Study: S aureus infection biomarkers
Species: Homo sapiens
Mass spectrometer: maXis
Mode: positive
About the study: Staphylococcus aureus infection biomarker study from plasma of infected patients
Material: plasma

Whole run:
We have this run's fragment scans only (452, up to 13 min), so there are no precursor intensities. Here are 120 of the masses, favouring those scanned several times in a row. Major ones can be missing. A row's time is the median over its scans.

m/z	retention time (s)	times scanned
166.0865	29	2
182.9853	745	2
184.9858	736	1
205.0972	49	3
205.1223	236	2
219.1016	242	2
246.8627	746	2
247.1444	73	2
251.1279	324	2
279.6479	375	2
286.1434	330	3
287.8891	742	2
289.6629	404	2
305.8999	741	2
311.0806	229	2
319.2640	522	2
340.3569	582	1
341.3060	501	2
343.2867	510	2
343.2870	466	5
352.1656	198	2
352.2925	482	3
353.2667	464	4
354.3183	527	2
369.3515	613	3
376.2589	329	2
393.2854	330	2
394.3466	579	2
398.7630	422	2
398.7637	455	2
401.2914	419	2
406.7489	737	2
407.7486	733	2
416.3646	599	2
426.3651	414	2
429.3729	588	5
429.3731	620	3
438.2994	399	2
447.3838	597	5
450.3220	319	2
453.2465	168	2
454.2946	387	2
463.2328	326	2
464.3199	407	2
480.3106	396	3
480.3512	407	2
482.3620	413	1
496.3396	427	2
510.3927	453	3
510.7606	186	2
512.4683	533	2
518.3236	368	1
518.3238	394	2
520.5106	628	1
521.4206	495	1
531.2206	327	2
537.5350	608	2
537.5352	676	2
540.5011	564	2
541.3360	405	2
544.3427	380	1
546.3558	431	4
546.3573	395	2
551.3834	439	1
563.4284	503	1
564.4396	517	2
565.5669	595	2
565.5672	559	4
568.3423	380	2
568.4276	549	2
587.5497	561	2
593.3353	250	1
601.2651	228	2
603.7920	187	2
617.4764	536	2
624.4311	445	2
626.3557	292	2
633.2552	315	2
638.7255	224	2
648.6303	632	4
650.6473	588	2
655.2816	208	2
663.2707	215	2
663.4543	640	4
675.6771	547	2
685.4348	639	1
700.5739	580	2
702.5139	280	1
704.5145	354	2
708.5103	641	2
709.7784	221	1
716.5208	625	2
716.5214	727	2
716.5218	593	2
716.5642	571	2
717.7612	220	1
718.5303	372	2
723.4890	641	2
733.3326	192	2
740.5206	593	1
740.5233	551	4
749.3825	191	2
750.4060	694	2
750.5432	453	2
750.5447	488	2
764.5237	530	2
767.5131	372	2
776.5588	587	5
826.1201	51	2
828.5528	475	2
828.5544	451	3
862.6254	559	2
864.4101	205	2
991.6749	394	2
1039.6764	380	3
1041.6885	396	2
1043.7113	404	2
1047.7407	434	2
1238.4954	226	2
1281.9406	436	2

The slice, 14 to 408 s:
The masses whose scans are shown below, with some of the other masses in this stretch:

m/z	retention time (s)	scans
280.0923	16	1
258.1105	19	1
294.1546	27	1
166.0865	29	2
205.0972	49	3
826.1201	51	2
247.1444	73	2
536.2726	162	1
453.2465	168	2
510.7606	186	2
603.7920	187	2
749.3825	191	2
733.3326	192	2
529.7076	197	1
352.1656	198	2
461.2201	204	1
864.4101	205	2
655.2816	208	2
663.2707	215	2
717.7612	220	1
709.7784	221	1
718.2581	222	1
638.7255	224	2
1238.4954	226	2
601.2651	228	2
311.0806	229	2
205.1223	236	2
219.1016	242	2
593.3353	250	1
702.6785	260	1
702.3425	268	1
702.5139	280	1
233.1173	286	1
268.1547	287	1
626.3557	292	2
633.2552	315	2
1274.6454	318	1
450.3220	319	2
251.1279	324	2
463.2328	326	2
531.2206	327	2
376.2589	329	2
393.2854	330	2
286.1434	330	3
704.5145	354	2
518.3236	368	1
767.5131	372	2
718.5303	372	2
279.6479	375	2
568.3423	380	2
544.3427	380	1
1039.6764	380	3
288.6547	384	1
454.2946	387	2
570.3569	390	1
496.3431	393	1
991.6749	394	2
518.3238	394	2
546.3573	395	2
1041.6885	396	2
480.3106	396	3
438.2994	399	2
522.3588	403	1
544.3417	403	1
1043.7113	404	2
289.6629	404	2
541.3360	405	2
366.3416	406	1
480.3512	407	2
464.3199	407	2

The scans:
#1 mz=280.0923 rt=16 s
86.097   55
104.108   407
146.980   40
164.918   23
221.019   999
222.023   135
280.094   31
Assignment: Best structure, with high confidence: Glycero-3-phosphocholine, C[N+](C)(C)CCOP(=O)([O-])OCC(O)CO (C8H20NO6P, [M+Na]+). Confidence 0.96.
Ranked candidates for C8H20NO6P [M+Na]+: Glycero-3-phosphocholine, C[N+](C)(C)CCOP(=O)([O-])OCC(O)CO (0.96) | other (0.04)
Fragment ions: 280.094 C8H20NNaO6P+ (precursor) | 221.019 C5H11NaO6P+ from *CCOP(=O)([O-])OCC(O)CO | 104.108 C5H14NO+ choline | 86.097 C5H12N+

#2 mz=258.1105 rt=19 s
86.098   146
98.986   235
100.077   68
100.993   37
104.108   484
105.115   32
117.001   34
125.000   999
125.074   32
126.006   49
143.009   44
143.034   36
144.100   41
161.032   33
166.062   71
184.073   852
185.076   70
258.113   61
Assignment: Elutes with scan 1, and the two masses fit one molecule, C8H20NO6P, as [M+Na]+ there and [M+H]+ here. [M+H]+, C8H20NO6P, C[N+](C)(C)CCOP(=O)([O-])OCC(O)CO, Glycero-3-phosphocholine [level 2].
Fragment ions: 258.113 C8H21NO6P+ (precursor) | 184.073 C5H15NO4P+ phosphocholine head group | 166.062 C5H13NO3P+ from *P(=O)([O-])OCC[N+](C)(C)C | 125.000 C2H6O4P+ | 104.108 C5H14NO+ choline | 98.986 H4O4P+ | 86.098 C5H12N+

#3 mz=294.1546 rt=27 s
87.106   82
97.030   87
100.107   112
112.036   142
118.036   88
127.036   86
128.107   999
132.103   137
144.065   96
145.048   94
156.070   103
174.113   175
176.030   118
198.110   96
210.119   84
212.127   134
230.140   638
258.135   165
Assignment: Likely formula C12H23NO7 ([M+H]+, ion C12H24NO7+). Confidence 0.93.
Ranked candidates for C12H23NO7 [M+H]+: CC(C)CC(NC(C=O)C(O)C(O)C(O)CO)C(=O)O (0.15) | CCC(C)C(NC(C=O)C(O)C(O)C(O)CO)C(=O)O (in silico) (0.05) | other (0.80)
Fragment ions: 258.135 C12H20NO5+ | 230.140 C11H20NO4+ | 174.113 C8H16NO3+ | 144.065 C6H10NO3+ | 132.103 C6H14NO2+ | 128.107 C7H14NO+ | 97.030 C5H5O2+

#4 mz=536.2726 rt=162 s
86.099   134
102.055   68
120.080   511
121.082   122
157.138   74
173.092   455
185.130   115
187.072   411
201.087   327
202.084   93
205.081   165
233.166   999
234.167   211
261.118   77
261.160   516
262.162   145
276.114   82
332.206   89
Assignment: Likely formula C25H37N5O8 ([M+H]+, ion C25H38N5O8+). Confidence 0.97. Class: Polypeptides.
Fragment ions: 261.160 C15H21N2O2+ | 261.118 C9H17N4O5+ | 233.166 C14H21N2O+ | 201.087 C8H13N2O4+ | 187.072 C7H11N2O4+ | 185.130 C9H17N2O2+ | 173.092 C7H13N2O3+ | 102.055 C4H8NO2+

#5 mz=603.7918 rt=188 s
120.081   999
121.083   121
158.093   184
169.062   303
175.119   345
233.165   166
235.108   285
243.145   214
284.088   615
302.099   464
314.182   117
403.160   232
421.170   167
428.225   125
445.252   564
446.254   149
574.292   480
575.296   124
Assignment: Low-mass fragments fit 120.081 C8H10N+. Often a marker: 120.081 (phenylalanine immonium); isomers are possible. No confident formula. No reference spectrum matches.

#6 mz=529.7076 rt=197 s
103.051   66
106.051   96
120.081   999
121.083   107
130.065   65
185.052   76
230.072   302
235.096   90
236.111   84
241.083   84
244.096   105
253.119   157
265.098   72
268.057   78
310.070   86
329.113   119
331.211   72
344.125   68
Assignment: Low-mass fragments fit 120.081 C8H10N+, 106.051 C3H8NO3+. Often a marker: 120.081 (phenylalanine immonium); isomers are possible. No confident formula. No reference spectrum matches.

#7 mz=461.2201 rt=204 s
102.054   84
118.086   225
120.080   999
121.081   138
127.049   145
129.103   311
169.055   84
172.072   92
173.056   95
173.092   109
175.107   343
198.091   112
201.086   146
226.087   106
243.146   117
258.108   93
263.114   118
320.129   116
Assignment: Low-mass fragments fit 118.086 C5H12NO2+, 102.054 C4H8NO2+. No confident formula. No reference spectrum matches.

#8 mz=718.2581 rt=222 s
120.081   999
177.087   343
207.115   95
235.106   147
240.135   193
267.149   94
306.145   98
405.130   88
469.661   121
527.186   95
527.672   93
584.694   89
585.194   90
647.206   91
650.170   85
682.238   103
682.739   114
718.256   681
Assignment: Losses from the precursor: 2 H2O to 682.238. Low-mass fragments fit 120.081 C8H10N+. Often a marker: 120.081 (phenylalanine immonium); isomers are possible. No confident formula. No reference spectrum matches.

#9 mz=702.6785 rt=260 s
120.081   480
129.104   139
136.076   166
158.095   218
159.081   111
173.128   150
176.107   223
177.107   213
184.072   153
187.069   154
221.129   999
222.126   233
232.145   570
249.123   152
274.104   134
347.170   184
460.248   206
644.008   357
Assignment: Low-mass fragments fit 120.081 C8H10N+. Often a marker: 120.081 (phenylalanine immonium); isomers are possible. No confident formula. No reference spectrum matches.

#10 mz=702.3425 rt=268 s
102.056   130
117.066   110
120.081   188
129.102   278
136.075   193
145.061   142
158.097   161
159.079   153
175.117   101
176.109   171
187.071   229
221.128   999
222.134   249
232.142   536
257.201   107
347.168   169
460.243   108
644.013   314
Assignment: Low-mass fragments fit 158.097 C11H12N+, 120.081 C8H10N+, 102.056 C4H8NO2+. Often a marker: 120.081 (phenylalanine immonium); isomers are possible. No confident formula. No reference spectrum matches.

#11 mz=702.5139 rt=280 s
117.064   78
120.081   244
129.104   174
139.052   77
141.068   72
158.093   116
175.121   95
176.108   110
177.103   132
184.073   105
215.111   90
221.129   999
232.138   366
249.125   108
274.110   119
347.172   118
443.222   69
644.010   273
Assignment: Low-mass fragments fit 129.104 C6H13N2O+, 120.081 C8H10N+. Often a marker: 120.081 (phenylalanine immonium); isomers are possible. No confident formula. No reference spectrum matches.

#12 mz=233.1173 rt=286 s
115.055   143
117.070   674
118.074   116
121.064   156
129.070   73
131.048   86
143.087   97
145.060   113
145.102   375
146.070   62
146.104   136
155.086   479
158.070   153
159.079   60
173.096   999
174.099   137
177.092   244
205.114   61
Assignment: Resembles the [M+H-H2O]+ spectrum of Ibuprofen carboxy acid (CC(Cc1ccc(C(C)C(=O)O)cc1)C(=O)O, m/z 219.1016); the precursor differs by +CH2. 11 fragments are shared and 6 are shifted. Ion formula C14H17O3+. The formula is firmer than the structure.
Fragment ions: 177.092 C11H13O2+ | 173.096 C12H13O+ | 155.086 C12H11+ | 145.102 C11H13+ | 143.087 C11H11+ | 129.070 C10H9+ | 121.064 C8H9O+ | 117.070 C9H9+ | 115.055 C9H7+

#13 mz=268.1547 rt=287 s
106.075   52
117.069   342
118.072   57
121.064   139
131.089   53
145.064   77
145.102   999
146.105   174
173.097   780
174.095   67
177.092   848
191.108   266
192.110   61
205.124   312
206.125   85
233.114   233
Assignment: Likely formula C14H18O4 ([M+NH4]+, ion C14H22NO4+). Confidence 0.99.
Ranked candidates for C14H18O4 [M+NH4]+: COC(=O)C(C)c1ccc(CC(C)C(=O)O)cc1 (in silico) (0.20) | other (0.80)
Fragment ions: 205.124 C13H17O2+ | 191.108 C12H15O2+ | 177.092 C11H13O2+ | 173.097 C12H13O+ | 145.102 C11H13+ | 145.064 C10H9O+ | 121.064 C8H9O+

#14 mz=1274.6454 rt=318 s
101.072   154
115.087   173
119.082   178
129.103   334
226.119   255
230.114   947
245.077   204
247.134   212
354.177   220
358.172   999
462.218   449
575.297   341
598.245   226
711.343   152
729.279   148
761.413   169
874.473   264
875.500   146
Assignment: Low-mass fragments fit 115.087 C5H11N2O+, 101.072 C4H9N2O+. No confident formula. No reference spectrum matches.

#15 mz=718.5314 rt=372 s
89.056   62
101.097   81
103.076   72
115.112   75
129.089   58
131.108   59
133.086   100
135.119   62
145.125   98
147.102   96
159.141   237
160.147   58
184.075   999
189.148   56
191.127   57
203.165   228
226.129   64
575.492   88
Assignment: Low-mass fragments fit 135.119 C10H15+, 103.076 C5H11O2+, 101.097 C6H13O+. Candidate ion formulas, none certain: C42H72NO8+ 0.08. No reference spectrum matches.

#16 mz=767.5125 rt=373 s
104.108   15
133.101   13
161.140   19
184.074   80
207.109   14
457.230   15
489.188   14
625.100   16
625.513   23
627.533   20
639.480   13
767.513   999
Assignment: Low-mass fragments fit 161.140 C6H17N4O+, 133.101 C10H13+, 104.108 C5H14NO+. Often a marker: 104.108 (choline); isomers are possible. No confident formula. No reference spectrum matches.

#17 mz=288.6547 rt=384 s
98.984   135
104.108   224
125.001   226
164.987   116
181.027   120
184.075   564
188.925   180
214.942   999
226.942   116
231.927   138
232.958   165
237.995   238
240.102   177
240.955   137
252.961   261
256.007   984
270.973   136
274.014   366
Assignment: No confident formula. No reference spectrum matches.

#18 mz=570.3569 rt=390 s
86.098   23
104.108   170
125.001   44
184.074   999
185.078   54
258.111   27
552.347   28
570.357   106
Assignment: Level 3: LPC 22:5 | C30H52NO7P | [M+H]+.
Fragment ions: 570.357 C30H53NO7P+ (precursor) | 184.074 C5H15NO4P+ | 125.001 C2H6O4P+ | 104.108 C5H14NO+

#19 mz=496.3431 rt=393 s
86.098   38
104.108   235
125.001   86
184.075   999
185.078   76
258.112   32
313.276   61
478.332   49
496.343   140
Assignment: lysophosphatidylcholine; LPC 16:0; C24H50NO7P; [M+H]+.
Fragment ions: 496.343 C24H51NO7P+ (precursor) | 478.332 C24H49NO6P+ | 313.276 C19H37O3+ | 125.001 C2H6O4P+ | 104.108 C5H14NO+

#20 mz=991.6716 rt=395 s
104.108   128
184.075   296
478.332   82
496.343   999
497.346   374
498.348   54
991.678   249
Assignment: Appears at about the same time as scan 19, and the two masses fit one molecule, C24H50NO7P, as [M+H]+ there and [2M+H]+ here. So this ion is probably C48H101N2O14P2+.
Fragment ions: 991.678 C48H101N2O14P2+ (precursor) | 104.108 C5H14NO+

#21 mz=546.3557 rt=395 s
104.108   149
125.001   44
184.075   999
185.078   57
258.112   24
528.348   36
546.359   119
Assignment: Fragments are those of a lysophosphatidylcholine. Mass fits LPC 20:3, C28H52NO7P, as [M+H]+. Double-bond position and branching are not determined.
Fragment ions: 546.359 C28H53NO7P+ (precursor) | 125.001 C2H6O4P+ | 104.108 C5H14NO+

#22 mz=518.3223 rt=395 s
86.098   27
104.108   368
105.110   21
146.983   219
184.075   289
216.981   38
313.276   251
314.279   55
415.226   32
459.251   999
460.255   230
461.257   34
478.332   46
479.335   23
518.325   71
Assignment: Comes out with scan 19, and the two masses fit one molecule, C24H50NO7P, as [M+H]+ there and [M+Na]+ here. C24H50NO7P, [M+Na]+: LPC 16:0 or an isomer (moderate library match). Branching and the place of the chain on the backbone are not determined.
Fragment ions: 518.325 C24H50NNaO7P+ (precursor) | 459.251 C21H41NaO7P+ | 313.276 C19H37O3+ | 104.108 C5H14NO+ | 86.098 C5H12N+

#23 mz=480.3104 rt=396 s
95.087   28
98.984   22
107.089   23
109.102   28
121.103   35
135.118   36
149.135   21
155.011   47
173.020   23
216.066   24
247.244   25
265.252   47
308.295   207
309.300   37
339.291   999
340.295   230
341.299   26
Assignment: [M+H]+ of LPE 18:1, C23H46NO7P (rule-based lipid annotation).
Fragment ions: 339.291 C21H39O3+ | 308.295 C20H38NO+ | 265.252 C18H33O+ | 155.011 C3H8O5P+

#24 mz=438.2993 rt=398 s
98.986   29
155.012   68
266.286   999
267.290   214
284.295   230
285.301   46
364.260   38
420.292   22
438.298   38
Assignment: C21H44NO6P, seen as [M+H]+: LPE O-16:1.
Fragment ions: 438.298 C21H45NO6P+ (precursor) | 364.260 C18H39NO4P+ | 284.295 C18H38NO+ | 266.286 C18H36N+

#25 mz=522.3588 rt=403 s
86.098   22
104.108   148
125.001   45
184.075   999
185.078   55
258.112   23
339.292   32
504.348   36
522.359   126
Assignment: [M+H]+ of LPC 18:1, C26H52NO7P (rule-based lipid annotation).
Fragment ions: 522.359 C26H53NO7P+ (precursor) | 125.001 C2H6O4P+ | 104.108 C5H14NO+

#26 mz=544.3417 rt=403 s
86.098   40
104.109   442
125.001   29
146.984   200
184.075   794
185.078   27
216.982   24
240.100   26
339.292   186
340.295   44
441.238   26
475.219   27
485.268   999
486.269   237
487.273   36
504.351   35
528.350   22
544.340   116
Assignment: Elutes with scan 25, and the two masses fit one molecule, C26H52NO7P, as [M+H]+ there and [M+Na]+ here. That would make the ion C26H52NNaO7P+.
Fragment ions: 544.340 C26H52NNaO7P+ (precursor) | 485.268 C23H43NaO7P+ | 339.292 C21H39O3+ | 146.984 C4H4O4P+ | 86.098 C5H12N+

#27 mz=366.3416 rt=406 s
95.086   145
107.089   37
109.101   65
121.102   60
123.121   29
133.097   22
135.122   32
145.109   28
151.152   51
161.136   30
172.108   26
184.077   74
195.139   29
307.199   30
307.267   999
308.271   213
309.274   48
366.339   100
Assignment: Losses from the precursor: C3H9N to 307.267. Low-mass fragments fit 121.102 C9H13+, 109.101 C8H13+, 95.086 C7H11+. No confident formula. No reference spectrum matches.

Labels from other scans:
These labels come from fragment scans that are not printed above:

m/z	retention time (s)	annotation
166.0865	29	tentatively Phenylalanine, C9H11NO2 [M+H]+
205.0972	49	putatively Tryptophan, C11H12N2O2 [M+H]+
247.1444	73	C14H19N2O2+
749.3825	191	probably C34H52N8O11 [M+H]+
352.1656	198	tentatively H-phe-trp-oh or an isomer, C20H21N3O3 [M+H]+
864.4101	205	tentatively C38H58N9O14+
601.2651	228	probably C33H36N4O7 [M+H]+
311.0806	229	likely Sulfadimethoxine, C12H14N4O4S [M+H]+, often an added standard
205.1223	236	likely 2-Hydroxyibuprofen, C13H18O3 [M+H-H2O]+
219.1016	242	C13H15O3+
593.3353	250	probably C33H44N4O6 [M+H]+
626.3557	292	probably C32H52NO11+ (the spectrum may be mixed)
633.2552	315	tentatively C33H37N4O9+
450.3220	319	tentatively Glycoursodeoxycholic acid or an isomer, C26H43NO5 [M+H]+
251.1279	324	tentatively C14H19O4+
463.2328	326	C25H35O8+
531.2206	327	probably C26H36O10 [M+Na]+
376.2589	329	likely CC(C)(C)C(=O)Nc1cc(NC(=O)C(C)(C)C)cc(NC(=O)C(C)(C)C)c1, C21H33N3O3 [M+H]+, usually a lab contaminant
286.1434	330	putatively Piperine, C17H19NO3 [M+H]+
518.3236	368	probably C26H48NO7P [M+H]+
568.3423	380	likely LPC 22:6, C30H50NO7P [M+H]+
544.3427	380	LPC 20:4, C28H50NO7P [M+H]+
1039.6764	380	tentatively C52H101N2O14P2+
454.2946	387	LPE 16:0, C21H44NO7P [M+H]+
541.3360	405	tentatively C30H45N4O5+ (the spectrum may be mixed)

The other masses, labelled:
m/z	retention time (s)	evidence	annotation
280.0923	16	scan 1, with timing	probably [M+Na]+ of the molecule that gives 258.1105 (putatively Glycero-3-phosphocholine)
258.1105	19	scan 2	putatively Glycero-3-phosphocholine, C8H20NO6P [M+H]+
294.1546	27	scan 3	probably C12H23NO7 [M+H]+
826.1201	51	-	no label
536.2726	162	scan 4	probably C25H37N5O8 [M+H]+
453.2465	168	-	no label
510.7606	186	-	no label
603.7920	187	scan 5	no label
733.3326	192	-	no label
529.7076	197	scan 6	no label
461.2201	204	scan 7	no label
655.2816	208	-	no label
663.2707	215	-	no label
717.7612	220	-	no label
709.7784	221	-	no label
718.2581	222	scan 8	no label
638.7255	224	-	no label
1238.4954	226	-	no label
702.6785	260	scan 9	no label
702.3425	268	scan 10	no label
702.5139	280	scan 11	no label
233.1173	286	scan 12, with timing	probably [M+H-H2O]+ of the molecule that gives 268.1547 (C14H18O4)
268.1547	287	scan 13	probably C14H18O4 [M+NH4]+
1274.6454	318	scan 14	no label
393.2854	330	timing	probably [M+NH4]+ of the molecule that gives 376.2589 (C21H33N3O3), usually a lab contaminant
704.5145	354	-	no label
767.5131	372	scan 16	no label
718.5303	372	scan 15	no label
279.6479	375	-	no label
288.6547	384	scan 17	no label
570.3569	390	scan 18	LPC 22:5, C30H52NO7P [M+H]+
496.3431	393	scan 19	LPC 16:0, C24H50NO7P [M+H]+
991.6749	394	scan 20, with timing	probably [2M+H]+ of the molecule that gives 496.3431 (LPC 16:0)
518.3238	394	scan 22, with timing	probably [M+Na]+ of the molecule that gives 496.3431 (LPC 16:0)
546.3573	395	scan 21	LPC 20:3, C28H52NO7P [M+H]+
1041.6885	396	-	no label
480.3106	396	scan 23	LPE 18:1, C23H46NO7P [M+H]+
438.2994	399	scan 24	putatively LPE O-16:1, C21H44NO6P [M+H]+
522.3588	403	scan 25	LPC 18:1, C26H52NO7P [M+H]+
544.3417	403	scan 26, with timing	probably [M+Na]+ of the molecule that gives 522.3588 (LPC 18:1)
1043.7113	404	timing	probably [2M+H]+ of the molecule that gives 522.3588 (LPC 18:1)
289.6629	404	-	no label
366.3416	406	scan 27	no label
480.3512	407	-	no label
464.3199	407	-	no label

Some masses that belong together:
- At 19 s, 2 masses probably come from one molecule, putatively Glycero-3-phosphocholine (C8H20NO6P): 258.1105 [M+H]+ and 280.0923 [M+Na]+.
- At 287 s, 2 masses probably come from one molecule, C14H18O4: 268.1547 [M+NH4]+ and 233.1173 [M+H-H2O]+.
- At 329 s, 2 masses probably come from one molecule, likely CC(C)(C)C(=O)Nc1cc(NC(=O)C(C)(C)C)cc(NC(=O)C(C)(C)C)c1 (C21H33N3O3), usually a lab contaminant: 376.2589 [M+H]+ and 393.2854 [M+NH4]+.
- At 393 s, 3 masses probably come from one molecule, LPC 16:0 (C24H50NO7P): 496.3431 [M+H]+, 518.3238 [M+Na]+ and 991.6749 [2M+H]+.
- At 403 s, 3 masses probably come from one molecule, LPC 18:1 (C26H52NO7P): 522.3588 [M+H]+, 544.3417 [M+Na]+ and 1043.7113 [2M+H]+.